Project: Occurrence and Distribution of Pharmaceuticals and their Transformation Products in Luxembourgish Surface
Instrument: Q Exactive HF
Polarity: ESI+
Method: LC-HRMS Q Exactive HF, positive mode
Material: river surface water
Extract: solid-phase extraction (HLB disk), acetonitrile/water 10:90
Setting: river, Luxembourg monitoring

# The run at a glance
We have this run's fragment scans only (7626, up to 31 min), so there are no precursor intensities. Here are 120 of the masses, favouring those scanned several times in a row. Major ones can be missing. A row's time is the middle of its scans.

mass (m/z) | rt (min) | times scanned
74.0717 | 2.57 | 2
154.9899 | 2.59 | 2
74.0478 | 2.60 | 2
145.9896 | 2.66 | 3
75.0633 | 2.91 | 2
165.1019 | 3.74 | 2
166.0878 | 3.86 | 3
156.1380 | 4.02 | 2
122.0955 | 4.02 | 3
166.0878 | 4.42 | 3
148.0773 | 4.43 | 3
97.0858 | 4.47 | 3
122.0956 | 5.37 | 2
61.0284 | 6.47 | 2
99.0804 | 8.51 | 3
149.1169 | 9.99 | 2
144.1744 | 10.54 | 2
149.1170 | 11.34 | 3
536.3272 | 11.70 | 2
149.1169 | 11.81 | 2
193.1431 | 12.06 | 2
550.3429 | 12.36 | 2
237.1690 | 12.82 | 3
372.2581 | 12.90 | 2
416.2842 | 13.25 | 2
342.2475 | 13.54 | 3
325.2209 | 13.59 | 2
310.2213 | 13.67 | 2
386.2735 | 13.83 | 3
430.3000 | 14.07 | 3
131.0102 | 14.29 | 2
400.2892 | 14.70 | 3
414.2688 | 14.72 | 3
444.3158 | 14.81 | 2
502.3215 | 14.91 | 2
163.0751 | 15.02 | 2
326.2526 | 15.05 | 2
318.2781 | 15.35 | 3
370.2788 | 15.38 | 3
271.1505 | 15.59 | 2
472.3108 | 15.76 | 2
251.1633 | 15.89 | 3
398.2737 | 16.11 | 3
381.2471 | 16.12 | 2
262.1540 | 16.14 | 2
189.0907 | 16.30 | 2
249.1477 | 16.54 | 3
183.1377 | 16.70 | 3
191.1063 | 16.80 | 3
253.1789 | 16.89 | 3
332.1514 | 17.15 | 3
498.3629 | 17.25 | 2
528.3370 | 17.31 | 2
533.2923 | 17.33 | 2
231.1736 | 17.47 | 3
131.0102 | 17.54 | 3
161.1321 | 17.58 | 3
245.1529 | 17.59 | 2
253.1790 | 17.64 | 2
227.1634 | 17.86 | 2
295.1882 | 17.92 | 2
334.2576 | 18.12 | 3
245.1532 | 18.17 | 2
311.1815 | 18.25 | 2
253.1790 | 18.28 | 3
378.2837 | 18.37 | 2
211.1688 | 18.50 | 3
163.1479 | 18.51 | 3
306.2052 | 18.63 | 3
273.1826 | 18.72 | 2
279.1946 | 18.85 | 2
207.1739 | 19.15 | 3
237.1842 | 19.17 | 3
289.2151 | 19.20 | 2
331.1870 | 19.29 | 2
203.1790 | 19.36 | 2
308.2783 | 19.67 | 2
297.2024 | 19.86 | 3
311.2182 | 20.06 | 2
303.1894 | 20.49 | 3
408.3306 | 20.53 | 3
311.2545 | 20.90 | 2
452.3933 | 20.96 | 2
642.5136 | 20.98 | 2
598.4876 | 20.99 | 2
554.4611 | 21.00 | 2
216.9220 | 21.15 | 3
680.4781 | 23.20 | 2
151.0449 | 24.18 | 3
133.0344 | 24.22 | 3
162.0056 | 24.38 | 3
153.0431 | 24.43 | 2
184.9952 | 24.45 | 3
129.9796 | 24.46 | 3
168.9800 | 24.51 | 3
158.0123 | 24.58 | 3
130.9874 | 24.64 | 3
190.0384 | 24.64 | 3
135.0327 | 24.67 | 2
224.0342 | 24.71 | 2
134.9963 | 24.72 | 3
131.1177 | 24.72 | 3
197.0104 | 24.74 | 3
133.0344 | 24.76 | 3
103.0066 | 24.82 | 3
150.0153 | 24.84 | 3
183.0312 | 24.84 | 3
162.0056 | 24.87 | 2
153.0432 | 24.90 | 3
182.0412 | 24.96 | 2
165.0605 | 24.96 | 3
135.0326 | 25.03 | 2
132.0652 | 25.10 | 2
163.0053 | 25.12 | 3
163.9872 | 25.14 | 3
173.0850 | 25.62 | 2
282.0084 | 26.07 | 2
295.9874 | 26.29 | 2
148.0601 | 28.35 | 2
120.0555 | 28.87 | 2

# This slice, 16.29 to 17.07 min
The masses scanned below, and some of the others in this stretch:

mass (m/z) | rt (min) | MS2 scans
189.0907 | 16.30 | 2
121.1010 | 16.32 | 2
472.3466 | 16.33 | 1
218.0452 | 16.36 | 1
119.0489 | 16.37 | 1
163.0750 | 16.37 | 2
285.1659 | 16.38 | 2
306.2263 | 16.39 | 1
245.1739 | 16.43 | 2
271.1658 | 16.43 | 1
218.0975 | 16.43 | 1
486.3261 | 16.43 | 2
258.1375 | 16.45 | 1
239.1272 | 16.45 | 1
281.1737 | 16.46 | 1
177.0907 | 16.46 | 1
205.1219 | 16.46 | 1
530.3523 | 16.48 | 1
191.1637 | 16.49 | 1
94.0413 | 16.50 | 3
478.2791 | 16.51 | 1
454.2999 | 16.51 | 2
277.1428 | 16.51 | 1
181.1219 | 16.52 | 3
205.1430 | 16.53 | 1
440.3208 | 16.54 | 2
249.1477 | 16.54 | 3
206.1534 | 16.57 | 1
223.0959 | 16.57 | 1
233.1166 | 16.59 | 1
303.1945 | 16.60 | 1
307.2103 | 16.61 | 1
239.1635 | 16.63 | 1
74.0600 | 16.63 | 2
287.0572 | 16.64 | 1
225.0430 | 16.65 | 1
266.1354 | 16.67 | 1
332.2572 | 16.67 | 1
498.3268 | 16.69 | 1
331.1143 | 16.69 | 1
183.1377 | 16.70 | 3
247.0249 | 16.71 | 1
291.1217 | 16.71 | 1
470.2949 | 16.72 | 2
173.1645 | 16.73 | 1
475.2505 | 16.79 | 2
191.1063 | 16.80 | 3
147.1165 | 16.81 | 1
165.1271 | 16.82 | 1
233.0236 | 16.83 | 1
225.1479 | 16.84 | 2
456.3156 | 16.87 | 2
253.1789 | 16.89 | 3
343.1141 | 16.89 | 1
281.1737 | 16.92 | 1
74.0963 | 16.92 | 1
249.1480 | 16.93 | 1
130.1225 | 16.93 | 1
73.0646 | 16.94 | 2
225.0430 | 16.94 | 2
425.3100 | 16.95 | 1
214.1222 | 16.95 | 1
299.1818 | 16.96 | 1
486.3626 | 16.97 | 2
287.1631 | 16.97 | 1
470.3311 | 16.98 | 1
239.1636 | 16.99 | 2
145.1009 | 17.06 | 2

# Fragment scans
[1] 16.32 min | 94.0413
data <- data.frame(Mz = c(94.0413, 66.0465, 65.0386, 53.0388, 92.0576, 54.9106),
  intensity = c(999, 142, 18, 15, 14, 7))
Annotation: Losses from the precursor: CO to 66.0465. Small ions: 65.0386 C5H5+, 53.0388 C4H5+.

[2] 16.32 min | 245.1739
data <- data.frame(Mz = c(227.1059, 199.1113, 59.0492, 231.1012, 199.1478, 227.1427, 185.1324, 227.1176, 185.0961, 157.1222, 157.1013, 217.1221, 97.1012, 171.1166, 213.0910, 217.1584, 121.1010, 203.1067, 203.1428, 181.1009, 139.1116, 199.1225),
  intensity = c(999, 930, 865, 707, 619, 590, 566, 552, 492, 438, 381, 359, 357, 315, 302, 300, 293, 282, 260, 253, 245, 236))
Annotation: Small ions: 97.1012 C7H13+, 59.0492 C3H7O+.

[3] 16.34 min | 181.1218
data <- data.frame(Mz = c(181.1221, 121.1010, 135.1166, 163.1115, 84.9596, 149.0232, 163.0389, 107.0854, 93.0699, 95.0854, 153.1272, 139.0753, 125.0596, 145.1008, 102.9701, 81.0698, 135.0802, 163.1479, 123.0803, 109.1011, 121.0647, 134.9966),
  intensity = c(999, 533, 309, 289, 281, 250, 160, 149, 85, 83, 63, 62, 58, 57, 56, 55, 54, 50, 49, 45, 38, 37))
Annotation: C11H17O2+; most likely C11H16O2 as [M+H]+. No structure assigned. (p = 0.75).
Peak assignments:
m/z 81.0698 C6H9+
m/z 93.0699 C7H9+ (loss of C4H8O2)
m/z 95.0854 C7H11+ (loss of C4H6O2)
m/z 107.0854 C8H11+ (loss of C3H6O2)
m/z 109.1011 C8H13+ (loss of C3H4O2)
m/z 121.0647 C8H9O+ (loss of C3H8O)
m/z 121.1010 C9H13+ (loss of C2H4O2)
m/z 123.0803 C8H11O+ (loss of C3H6O)
m/z 125.0596 C7H9O2+ (loss of C4H8)
m/z 135.0802 C9H11O+ (loss of C2H6O)
m/z 135.1166 C10H15+ (loss of CH2O2)
m/z 139.0753 C8H11O2+ (loss of C3H6)
m/z 145.1008 C11H13+ (loss of 2 H2O)
m/z 153.1272 C10H17O+ (loss of CO)
m/z 163.1115 C11H15O+ (loss of H2O)
m/z 181.1221 C11H17O2+ (precursor)
Structure candidates for C11H16O2 [M+H]+, most likely first:
23% Dihydroactinidiolide, CC1(C)CCCC2(C)OC(=O)C=C12
77% not listed

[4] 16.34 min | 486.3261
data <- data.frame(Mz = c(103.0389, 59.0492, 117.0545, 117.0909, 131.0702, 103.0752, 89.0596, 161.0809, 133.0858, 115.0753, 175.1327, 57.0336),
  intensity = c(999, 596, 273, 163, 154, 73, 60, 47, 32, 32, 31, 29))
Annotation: C22H48NO10+; most likely C22H44O10 as [M+NH4]+. No structure assigned. (p = 0.88). Likely class: Carboxylic acids and derivatives.
Peak assignments:
m/z 59.0492 C3H7O+
m/z 89.0596 C4H9O2+
m/z 103.0389 C4H7O3+
m/z 103.0752 C5H11O2+
m/z 117.0545 C5H9O3+
m/z 117.0909 C6H13O2+
m/z 131.0702 C6H11O3+
m/z 161.0809 C7H13O4+
Structure candidates for C22H44O10 [M+NH4]+, most likely first:
22% COCCOCCOCCOCCOCCOCCOCCOCCC(=O)OC(C)(C)C
7% CCOCCOCCOCCOCCOCCOCCOCCOCC(=O)OC(C)(C)C
3% COCCOCCCOCCOCCOCCOCCOCCOCC(=O)OC(C)(C)C (in silico)
68% not listed

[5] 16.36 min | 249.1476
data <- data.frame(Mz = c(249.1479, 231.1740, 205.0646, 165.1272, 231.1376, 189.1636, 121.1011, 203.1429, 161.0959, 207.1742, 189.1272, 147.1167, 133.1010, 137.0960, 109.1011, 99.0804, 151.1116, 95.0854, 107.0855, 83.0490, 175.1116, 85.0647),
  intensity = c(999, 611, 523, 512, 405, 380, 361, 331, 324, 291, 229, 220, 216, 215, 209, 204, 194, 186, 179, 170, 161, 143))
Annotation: C15H21O3+; most likely C15H20O3 as [M+H]+. No structure assigned. (p = 0.93).
Peak assignments:
m/z 83.0490 C5H7O+
m/z 85.0647 C5H9O+
m/z 95.0854 C7H11+
m/z 99.0804 C6H11O+
m/z 107.0855 C8H11+
m/z 109.1011 C8H13+
m/z 121.1011 C9H13+
m/z 133.1010 C10H13+
m/z 137.0960 C9H13O+
m/z 147.1167 C11H15+
m/z 151.1116 C10H15O+ (loss of C5H6O2)
m/z 161.0959 C11H13O+ (loss of C4H8O2)
m/z 165.1272 C11H17O+ (loss of C4H4O2)
m/z 175.1116 C12H15O+ (loss of C3H6O2)
m/z 189.1272 C13H17O+ (loss of C2H4O2)
m/z 203.1429 C14H19O+ (loss of CH2O2)
m/z 231.1376 C15H19O2+ (loss of H2O)
m/z 249.1479 C15H21O3+ (precursor)

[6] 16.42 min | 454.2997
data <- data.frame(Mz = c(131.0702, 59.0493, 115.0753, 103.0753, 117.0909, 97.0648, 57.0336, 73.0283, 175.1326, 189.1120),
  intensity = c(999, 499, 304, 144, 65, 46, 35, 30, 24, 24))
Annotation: Tentative composition C21H44NO9+. (p = 0.64).
Peak assignments:
m/z 59.0493 C3H7O+
m/z 97.0648 C6H9O+
m/z 103.0753 C5H11O2+
m/z 115.0753 C6H11O2+
m/z 117.0909 C6H13O2+
m/z 131.0702 C6H11O3+

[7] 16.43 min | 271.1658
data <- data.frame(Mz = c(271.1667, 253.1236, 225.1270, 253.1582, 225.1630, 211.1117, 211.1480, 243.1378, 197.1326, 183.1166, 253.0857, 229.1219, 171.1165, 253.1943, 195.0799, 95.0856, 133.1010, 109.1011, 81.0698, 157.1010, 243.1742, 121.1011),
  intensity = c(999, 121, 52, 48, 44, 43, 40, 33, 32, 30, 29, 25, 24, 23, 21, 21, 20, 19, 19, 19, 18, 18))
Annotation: Composition C16H24NaO2+; not identified further. Another ion of the same compound would help confirm this.

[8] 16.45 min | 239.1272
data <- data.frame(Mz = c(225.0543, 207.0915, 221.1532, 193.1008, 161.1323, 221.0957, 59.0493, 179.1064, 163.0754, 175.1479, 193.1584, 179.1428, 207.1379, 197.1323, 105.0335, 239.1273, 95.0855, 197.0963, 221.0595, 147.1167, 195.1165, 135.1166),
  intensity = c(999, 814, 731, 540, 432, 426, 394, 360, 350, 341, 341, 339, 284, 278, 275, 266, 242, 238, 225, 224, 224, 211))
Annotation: Composition C13H19O4+; not identified further. A better scan would help confirm this.

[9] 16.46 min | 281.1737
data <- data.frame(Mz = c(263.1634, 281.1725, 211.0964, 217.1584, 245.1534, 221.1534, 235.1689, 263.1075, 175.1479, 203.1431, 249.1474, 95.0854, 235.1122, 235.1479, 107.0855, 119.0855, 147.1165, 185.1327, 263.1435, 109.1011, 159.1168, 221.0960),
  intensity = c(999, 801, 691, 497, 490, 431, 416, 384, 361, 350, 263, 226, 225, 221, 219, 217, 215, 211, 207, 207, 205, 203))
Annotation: Composition C16H25O4+; not identified further. (p = 1.00).
Peak assignments:
m/z 95.0854 C7H11+
m/z 107.0855 C8H11+
m/z 109.1011 C8H13+
m/z 119.0855 C9H11+
m/z 147.1165 C11H15+
m/z 159.1168 C12H15+
m/z 175.1479 C13H19+
m/z 185.1327 C14H17+
m/z 203.1431 C14H19O+ (loss of C2H6O3)
m/z 211.0964 C11H15O4+ (loss of C5H10)
m/z 217.1584 C15H21O+ (loss of CH2O2 + H2O)
m/z 221.1534 C14H21O2+ (loss of C2H4O2)
m/z 235.1689 C15H23O2+ (loss of CH2O2)
m/z 245.1534 C16H21O2+ (loss of 2 H2O)
m/z 249.1474 C15H21O3+ (loss of CH4O)
m/z 263.1634 C16H23O3+ (loss of H2O)
m/z 281.1725 C16H25O4+ (precursor)

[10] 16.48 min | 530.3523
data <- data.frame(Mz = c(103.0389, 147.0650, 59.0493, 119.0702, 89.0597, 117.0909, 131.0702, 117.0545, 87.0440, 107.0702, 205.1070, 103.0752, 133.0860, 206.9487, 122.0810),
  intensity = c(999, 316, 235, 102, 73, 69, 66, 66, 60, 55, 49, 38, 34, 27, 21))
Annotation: C24H52NO11+; most likely C24H48O11 as [M+NH4]+. No structure assigned. (p = 0.91). Likely class: Carboxylic acids and derivatives. A better scan would help confirm this.
Peak assignments:
m/z 59.0493 C3H7O+
m/z 87.0440 C4H7O2+
m/z 89.0597 C4H9O2+
m/z 103.0389 C4H7O3+
m/z 107.0702 C4H11O3+
m/z 117.0545 C5H9O3+
m/z 117.0909 C6H13O2+
m/z 119.0702 C5H11O3+
m/z 131.0702 C6H11O3+
m/z 147.0650 C6H11O4+
m/z 205.1070 C9H17O5+
Structure candidates for C24H48O11 [M+NH4]+, most likely first:
17% CCOCCOCCOCCOCCOCCOCCOCCOCCOCC(=O)OC(C)(C)C
3% COCCOCCOCCOCCOCCOCCOCCOCCOCCC(=O)OC(C)(C)C
80% not listed

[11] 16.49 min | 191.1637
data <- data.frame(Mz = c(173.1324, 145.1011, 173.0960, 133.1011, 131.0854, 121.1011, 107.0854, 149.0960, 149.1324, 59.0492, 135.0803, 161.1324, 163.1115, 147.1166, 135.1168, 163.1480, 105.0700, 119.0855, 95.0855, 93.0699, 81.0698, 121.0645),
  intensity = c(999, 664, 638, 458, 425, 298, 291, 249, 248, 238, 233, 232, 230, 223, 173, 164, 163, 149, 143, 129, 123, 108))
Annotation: Tentative composition C10H23O3+. A better scan would help confirm this.

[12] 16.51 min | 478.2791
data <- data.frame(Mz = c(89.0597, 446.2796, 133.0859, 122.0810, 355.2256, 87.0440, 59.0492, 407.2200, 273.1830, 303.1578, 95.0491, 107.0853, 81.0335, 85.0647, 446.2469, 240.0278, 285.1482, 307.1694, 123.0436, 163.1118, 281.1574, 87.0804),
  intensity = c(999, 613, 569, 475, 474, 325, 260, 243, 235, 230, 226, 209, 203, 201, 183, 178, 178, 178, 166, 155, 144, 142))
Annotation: Tentative composition C26H40NO7+. Another ion of the same compound would help confirm this. (p = 0.65).
Peak assignments:
m/z 59.0492 C3H7O+
m/z 81.0335 C5H5O+
m/z 85.0647 C5H9O+
m/z 87.0440 C4H7O2+
m/z 87.0804 C5H11O+
m/z 95.0491 C6H7O+
m/z 107.0853 C8H11+
m/z 123.0436 C7H7O2+
m/z 163.1118 C11H15O+
m/z 273.1830 C18H25O2+
m/z 285.1482 C18H21O3+
m/z 303.1578 C18H23O4+
m/z 355.2256 C23H31O3+
m/z 407.2200 C26H31O4+

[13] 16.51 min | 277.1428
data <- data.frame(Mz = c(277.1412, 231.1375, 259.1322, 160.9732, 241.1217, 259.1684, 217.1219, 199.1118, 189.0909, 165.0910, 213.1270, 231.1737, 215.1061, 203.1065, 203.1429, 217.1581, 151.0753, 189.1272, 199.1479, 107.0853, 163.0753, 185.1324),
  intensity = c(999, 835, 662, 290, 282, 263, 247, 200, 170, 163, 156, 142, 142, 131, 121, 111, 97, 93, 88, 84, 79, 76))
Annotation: C16H21O4+; most likely C16H20O4 as [M+H]+. No structure assigned. (p = 0.80).
Peak assignments:
m/z 107.0853 C8H11+
m/z 151.0753 C9H11O2+
m/z 163.0753 C10H11O2+
m/z 165.0910 C10H13O2+
m/z 185.1324 C14H17+ (loss of C2H4O4)
m/z 189.0909 C12H13O2+ (loss of C4H8O2)
m/z 189.1272 C13H17O+ (loss of C3H4O3)
m/z 199.1118 C14H15O+ (loss of C2H6O3)
m/z 199.1479 C15H19+ (loss of CH2O4)
m/z 203.1065 C13H15O2+ (loss of C3H6O2)
m/z 203.1429 C14H19O+ (loss of C2H2O3)
m/z 213.1270 C15H17O+ (loss of CH2O2 + H2O)
m/z 215.1061 C14H15O2+ (loss of C2H6O2)
m/z 217.1219 C14H17O2+ (loss of C2H4O2)
m/z 231.1375 C15H19O2+ (loss of CH2O2)
m/z 241.1217 C16H17O2+ (loss of 2 H2O)
m/z 259.1322 C16H19O3+ (loss of H2O)
m/z 277.1412 C16H21O4+ (precursor)
Structure candidates, most likely first:
21% CC1=C(C)C(=O)C(CCC2(C)CCC(=O)O2)=C(C)C1=O as [M+H]+
16% CC(=CCC1=C(C)C(=O)C(C)=C(C)C1=O)CCC(=O)O as [M+H]+
7% Tocopheronic acid, CC1=C(C)C(=O)C(CCC(C)(O)CCC(=O)O)=C(C)C1=O as [M+H-H2O]+
56% not listed

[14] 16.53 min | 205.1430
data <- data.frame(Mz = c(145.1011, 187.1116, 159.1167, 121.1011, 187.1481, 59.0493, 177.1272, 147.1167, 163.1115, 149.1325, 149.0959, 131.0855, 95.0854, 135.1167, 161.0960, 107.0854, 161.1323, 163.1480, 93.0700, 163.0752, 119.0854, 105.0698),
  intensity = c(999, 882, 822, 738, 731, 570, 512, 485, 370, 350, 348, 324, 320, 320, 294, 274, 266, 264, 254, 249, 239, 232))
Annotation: Tentative composition C10H21O4+. This spectrum alone may not be enough to confirm it.

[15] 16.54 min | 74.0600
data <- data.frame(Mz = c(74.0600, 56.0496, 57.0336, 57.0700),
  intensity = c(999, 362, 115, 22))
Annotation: Tentative composition C3H8NO+. (p = 0.89).
Peak assignments:
m/z 56.0496 C3H6N+ (loss of H2O)
m/z 57.0336 C3H5O+ (loss of NH3)
m/z 74.0600 C3H8NO+ (precursor)
Structure candidates for C3H7NO [M+H]+, most likely first:
15% 2-aminoprop-2-en-1-ol, C=C(N)CO
11% N-Methylacetamide, CNC(C)=O
9% Propanamide, CCC(N)=O
8% 3-aminoprop-2-en-1-ol, NC=CCO
7% Aminoacetone, CC(=O)CN
50% not listed

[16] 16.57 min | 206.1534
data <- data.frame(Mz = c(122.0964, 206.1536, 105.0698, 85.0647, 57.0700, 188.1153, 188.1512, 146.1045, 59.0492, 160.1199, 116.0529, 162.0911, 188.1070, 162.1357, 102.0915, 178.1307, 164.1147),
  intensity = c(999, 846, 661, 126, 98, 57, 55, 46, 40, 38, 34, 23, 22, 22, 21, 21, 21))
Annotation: Formula candidates: C13H20NO+ 0.53. If right, neutral C13H19NO, [M+H]+. Under C13H20NO+: fragment formulas: 122.0964 C8H12N+, 105.0698 C8H9+, 85.0647 C5H9O+, 57.0700 C4H9+.

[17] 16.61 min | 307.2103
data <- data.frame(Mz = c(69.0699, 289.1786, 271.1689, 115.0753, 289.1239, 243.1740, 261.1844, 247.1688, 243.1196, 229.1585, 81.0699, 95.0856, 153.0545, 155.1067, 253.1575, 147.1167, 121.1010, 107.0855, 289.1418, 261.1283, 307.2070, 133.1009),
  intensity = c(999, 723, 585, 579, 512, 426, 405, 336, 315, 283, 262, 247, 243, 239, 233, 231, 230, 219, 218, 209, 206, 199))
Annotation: Small ions: 147.1167 C11H15+, 133.1009 C10H13+, 121.1010 C9H13+, 107.0855 C8H11+, 95.0856 C7H11+, 81.0699 C6H9+, 69.0699 C5H9+.

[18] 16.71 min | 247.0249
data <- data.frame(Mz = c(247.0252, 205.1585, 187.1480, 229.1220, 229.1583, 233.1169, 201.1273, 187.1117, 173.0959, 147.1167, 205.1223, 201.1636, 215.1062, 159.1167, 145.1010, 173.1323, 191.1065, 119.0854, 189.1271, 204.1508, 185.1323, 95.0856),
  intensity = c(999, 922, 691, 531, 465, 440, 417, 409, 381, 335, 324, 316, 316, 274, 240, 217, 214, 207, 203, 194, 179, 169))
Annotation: Not annotated.

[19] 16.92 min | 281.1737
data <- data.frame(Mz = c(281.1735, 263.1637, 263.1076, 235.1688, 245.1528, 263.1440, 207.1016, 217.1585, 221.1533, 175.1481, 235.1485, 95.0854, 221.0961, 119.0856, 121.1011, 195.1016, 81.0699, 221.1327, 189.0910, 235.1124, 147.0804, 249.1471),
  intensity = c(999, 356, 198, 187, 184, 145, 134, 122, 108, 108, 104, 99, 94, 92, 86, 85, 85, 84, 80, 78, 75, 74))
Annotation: Composition C16H25O4+; not identified further. (p = 0.99).
Peak assignments:
m/z 81.0699 C6H9+
m/z 95.0854 C7H11+
m/z 119.0856 C9H11+
m/z 121.1011 C9H13+
m/z 147.0804 C10H11O+
m/z 175.1481 C13H19+
m/z 195.1016 C11H15O3+ (loss of C5H10O)
m/z 207.1016 C12H15O3+ (loss of C4H10O)
m/z 217.1585 C15H21O+ (loss of CH2O2 + H2O)
m/z 221.1533 C14H21O2+ (loss of C2H4O2)
m/z 235.1688 C15H23O2+ (loss of CH2O2)
m/z 245.1528 C16H21O2+ (loss of 2 H2O)
m/z 249.1471 C15H21O3+ (loss of CH4O)
m/z 263.1637 C16H23O3+ (loss of H2O)
m/z 281.1735 C16H25O4+ (precursor)

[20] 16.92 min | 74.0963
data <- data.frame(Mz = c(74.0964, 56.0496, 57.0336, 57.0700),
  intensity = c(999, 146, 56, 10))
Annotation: Tentative composition C4H12N+.

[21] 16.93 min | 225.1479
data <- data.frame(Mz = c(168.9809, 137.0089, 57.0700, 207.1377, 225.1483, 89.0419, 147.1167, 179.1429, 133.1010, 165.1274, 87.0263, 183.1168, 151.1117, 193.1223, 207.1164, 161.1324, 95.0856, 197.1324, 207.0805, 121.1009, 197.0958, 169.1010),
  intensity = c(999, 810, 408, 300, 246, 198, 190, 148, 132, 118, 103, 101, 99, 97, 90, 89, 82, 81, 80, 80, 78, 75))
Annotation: Tentative composition C13H21O3+.

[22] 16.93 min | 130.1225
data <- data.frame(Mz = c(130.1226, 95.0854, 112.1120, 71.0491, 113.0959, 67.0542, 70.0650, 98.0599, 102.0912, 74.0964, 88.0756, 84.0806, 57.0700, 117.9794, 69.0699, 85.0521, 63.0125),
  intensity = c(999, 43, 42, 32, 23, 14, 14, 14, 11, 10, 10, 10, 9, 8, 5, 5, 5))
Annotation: C7H16NO+; most likely C7H15NO as [M+H]+. No structure assigned. (p = 0.94).
Peak assignments:
m/z 57.0700 C4H9+ (loss of C3H7NO)
m/z 67.0542 C5H7+
m/z 69.0699 C5H9+ (loss of C2H7NO)
m/z 70.0650 C4H8N+ (loss of C3H8O)
m/z 71.0491 C4H7O+ (loss of C3H9N)
m/z 74.0964 C4H12N+ (loss of C3H4O)
m/z 84.0806 C5H10N+ (loss of C2H6O)
m/z 88.0756 C4H10NO+ (loss of C3H6)
m/z 95.0854 C7H11+ (loss of H2O + NH3)
m/z 102.0912 C5H12NO+ (loss of C2H4)
m/z 112.1120 C7H14N+ (loss of H2O)
m/z 113.0959 C7H13O+ (loss of NH3)
m/z 130.1226 C7H16NO+ (precursor)

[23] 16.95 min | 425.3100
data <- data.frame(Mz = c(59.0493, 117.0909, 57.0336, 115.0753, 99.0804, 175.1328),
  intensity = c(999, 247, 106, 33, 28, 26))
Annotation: C21H44O8, seen as [M+H]+. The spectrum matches PPG (7), CC(O)COC(C)COC(C)COC(C)COC(C)COC(C)COC(C)CO (MSI level 2).
Peak assignments:
m/z 57.0336 C3H5O+
m/z 59.0493 C3H7O+
m/z 99.0804 C6H11O+
m/z 115.0753 C6H11O2+
m/z 117.0909 C6H13O2+
m/z 175.1328 C9H19O3+

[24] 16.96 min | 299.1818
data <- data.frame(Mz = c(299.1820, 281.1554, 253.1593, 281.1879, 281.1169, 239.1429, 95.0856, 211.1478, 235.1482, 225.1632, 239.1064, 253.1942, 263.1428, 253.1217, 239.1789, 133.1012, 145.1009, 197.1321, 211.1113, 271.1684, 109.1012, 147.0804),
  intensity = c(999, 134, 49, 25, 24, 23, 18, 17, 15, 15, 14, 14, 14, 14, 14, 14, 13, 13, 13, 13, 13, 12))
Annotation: Small ions: 145.1009 C11H13+, 133.1012 C10H13+, 109.1012 C8H13+, 95.0856 C7H11+.

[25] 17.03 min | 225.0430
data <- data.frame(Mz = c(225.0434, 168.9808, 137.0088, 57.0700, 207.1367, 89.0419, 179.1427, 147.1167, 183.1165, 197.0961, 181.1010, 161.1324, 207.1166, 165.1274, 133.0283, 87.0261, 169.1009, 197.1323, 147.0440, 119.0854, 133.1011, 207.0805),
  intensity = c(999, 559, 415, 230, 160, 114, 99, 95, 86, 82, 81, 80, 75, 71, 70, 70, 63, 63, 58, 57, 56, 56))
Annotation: Tentative composition C8H17OS3+. (p = 0.51).
Peak assignments:
m/z 57.0700 C4H9+
m/z 87.0261 C4H7S+
m/z 89.0419 C4H9S+
m/z 137.0088 C4H9OS2+ (loss of C4H8S)
m/z 168.9808 C4H9OS3+ (loss of C4H8)
m/z 225.0434 C8H17OS3+ (precursor)
Structure candidates for C8H16OS3 [M+H]+, most likely first:
7% CC1(C)CS(=O)CC(C)(C)SS1 (in silico)
5% Foetisulfide A, CCC(C)SSCC=C[S+](C)[O-]
88% not listed

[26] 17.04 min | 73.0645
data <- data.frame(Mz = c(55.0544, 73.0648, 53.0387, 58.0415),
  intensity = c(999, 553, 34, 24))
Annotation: C4H9O+; most likely C4H8O as [M+H]+. No structure assigned. (p = 0.95). Likely class: Organooxygen compounds.
Peak assignments:
m/z 55.0544 C4H7+ (loss of H2O)
m/z 73.0648 C4H9O+ (precursor)
Structure candidates for C4H8O [M+H]+, most likely first:
47% Butanone, CCC(C)=O
11% 2-methylpropanal, CC(C)C=O
42% not listed

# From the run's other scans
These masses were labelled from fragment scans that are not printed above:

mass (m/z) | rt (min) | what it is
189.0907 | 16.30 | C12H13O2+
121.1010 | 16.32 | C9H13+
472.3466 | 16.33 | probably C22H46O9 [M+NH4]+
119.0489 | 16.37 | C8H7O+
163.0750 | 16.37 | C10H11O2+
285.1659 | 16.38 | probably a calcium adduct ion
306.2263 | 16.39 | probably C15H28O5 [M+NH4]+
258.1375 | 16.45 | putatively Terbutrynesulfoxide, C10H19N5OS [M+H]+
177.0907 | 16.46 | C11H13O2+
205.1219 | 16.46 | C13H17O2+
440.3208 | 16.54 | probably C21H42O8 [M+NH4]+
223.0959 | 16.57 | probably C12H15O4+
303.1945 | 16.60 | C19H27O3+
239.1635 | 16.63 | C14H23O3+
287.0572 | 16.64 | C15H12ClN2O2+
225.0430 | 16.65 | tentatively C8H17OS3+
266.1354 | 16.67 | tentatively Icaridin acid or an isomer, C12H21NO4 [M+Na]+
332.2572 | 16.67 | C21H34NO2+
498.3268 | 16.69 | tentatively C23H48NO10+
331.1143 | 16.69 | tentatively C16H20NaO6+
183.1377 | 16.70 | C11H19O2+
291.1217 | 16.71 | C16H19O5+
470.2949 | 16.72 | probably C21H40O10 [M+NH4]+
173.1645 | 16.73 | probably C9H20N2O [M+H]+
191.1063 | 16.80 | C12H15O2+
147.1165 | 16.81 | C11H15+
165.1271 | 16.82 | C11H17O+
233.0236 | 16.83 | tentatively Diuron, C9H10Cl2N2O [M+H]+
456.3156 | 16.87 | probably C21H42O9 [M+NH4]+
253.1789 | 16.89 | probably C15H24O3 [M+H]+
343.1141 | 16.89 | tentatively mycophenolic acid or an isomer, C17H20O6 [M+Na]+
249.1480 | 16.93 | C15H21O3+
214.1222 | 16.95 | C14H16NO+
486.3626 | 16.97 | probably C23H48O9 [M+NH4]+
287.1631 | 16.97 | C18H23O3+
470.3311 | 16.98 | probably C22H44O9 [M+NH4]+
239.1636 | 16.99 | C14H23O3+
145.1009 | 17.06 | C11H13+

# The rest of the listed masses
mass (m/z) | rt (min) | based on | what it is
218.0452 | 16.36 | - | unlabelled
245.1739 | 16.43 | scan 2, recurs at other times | unlabelled (perhaps background, or a peak's tail)
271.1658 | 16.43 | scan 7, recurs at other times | probably C16H24NaO2+ (perhaps background, or a peak's tail)
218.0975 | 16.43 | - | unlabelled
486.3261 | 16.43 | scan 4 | probably C22H44O10 [M+NH4]+
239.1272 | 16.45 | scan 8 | probably C13H19O4+
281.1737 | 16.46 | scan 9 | C16H25O4+
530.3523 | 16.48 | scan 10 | probably C24H48O11 [M+NH4]+
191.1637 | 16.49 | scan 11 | tentatively C10H23O3+
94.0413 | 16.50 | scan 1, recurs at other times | unlabelled (perhaps background, or a peak's tail)
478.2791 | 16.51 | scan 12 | tentatively C26H40NO7+
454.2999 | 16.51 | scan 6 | tentatively C21H44NO9+
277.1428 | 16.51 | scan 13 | probably C16H20O4 [M+H]+
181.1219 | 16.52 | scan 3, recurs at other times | probably C11H16O2 [M+H]+ (perhaps background, or a peak's tail)
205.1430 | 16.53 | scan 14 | tentatively C10H21O4+
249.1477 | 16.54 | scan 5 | probably C15H20O3 [M+H]+
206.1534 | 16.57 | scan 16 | unlabelled
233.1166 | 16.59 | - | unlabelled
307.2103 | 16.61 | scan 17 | unlabelled
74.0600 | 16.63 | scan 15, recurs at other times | tentatively C3H8NO+ (perhaps background, or a peak's tail)
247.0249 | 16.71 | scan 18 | unlabelled
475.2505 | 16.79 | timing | probably [M+Na]+ of the molecule that gives 470.2949 (C21H40O10)
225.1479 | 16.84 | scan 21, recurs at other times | tentatively C13H21O3+ (perhaps background, or a peak's tail)
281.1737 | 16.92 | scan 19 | C16H25O4+
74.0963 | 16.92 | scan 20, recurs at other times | tentatively C4H12N+ (perhaps background, or a peak's tail)
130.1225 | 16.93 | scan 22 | probably C7H15NO [M+H]+
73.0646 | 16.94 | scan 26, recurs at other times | probably C4H8O [M+H]+ (perhaps background, or a peak's tail)
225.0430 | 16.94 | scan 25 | tentatively C8H17OS3+
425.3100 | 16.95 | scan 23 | putatively PPG (7), C21H44O8 [M+H]+, usually a lab contaminant
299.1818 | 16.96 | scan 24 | unlabelled

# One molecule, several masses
- At 16.72 min, 2 masses probably come from one molecule, C21H40O10: 470.2949 [M+NH4]+ and 475.2505 [M+Na]+.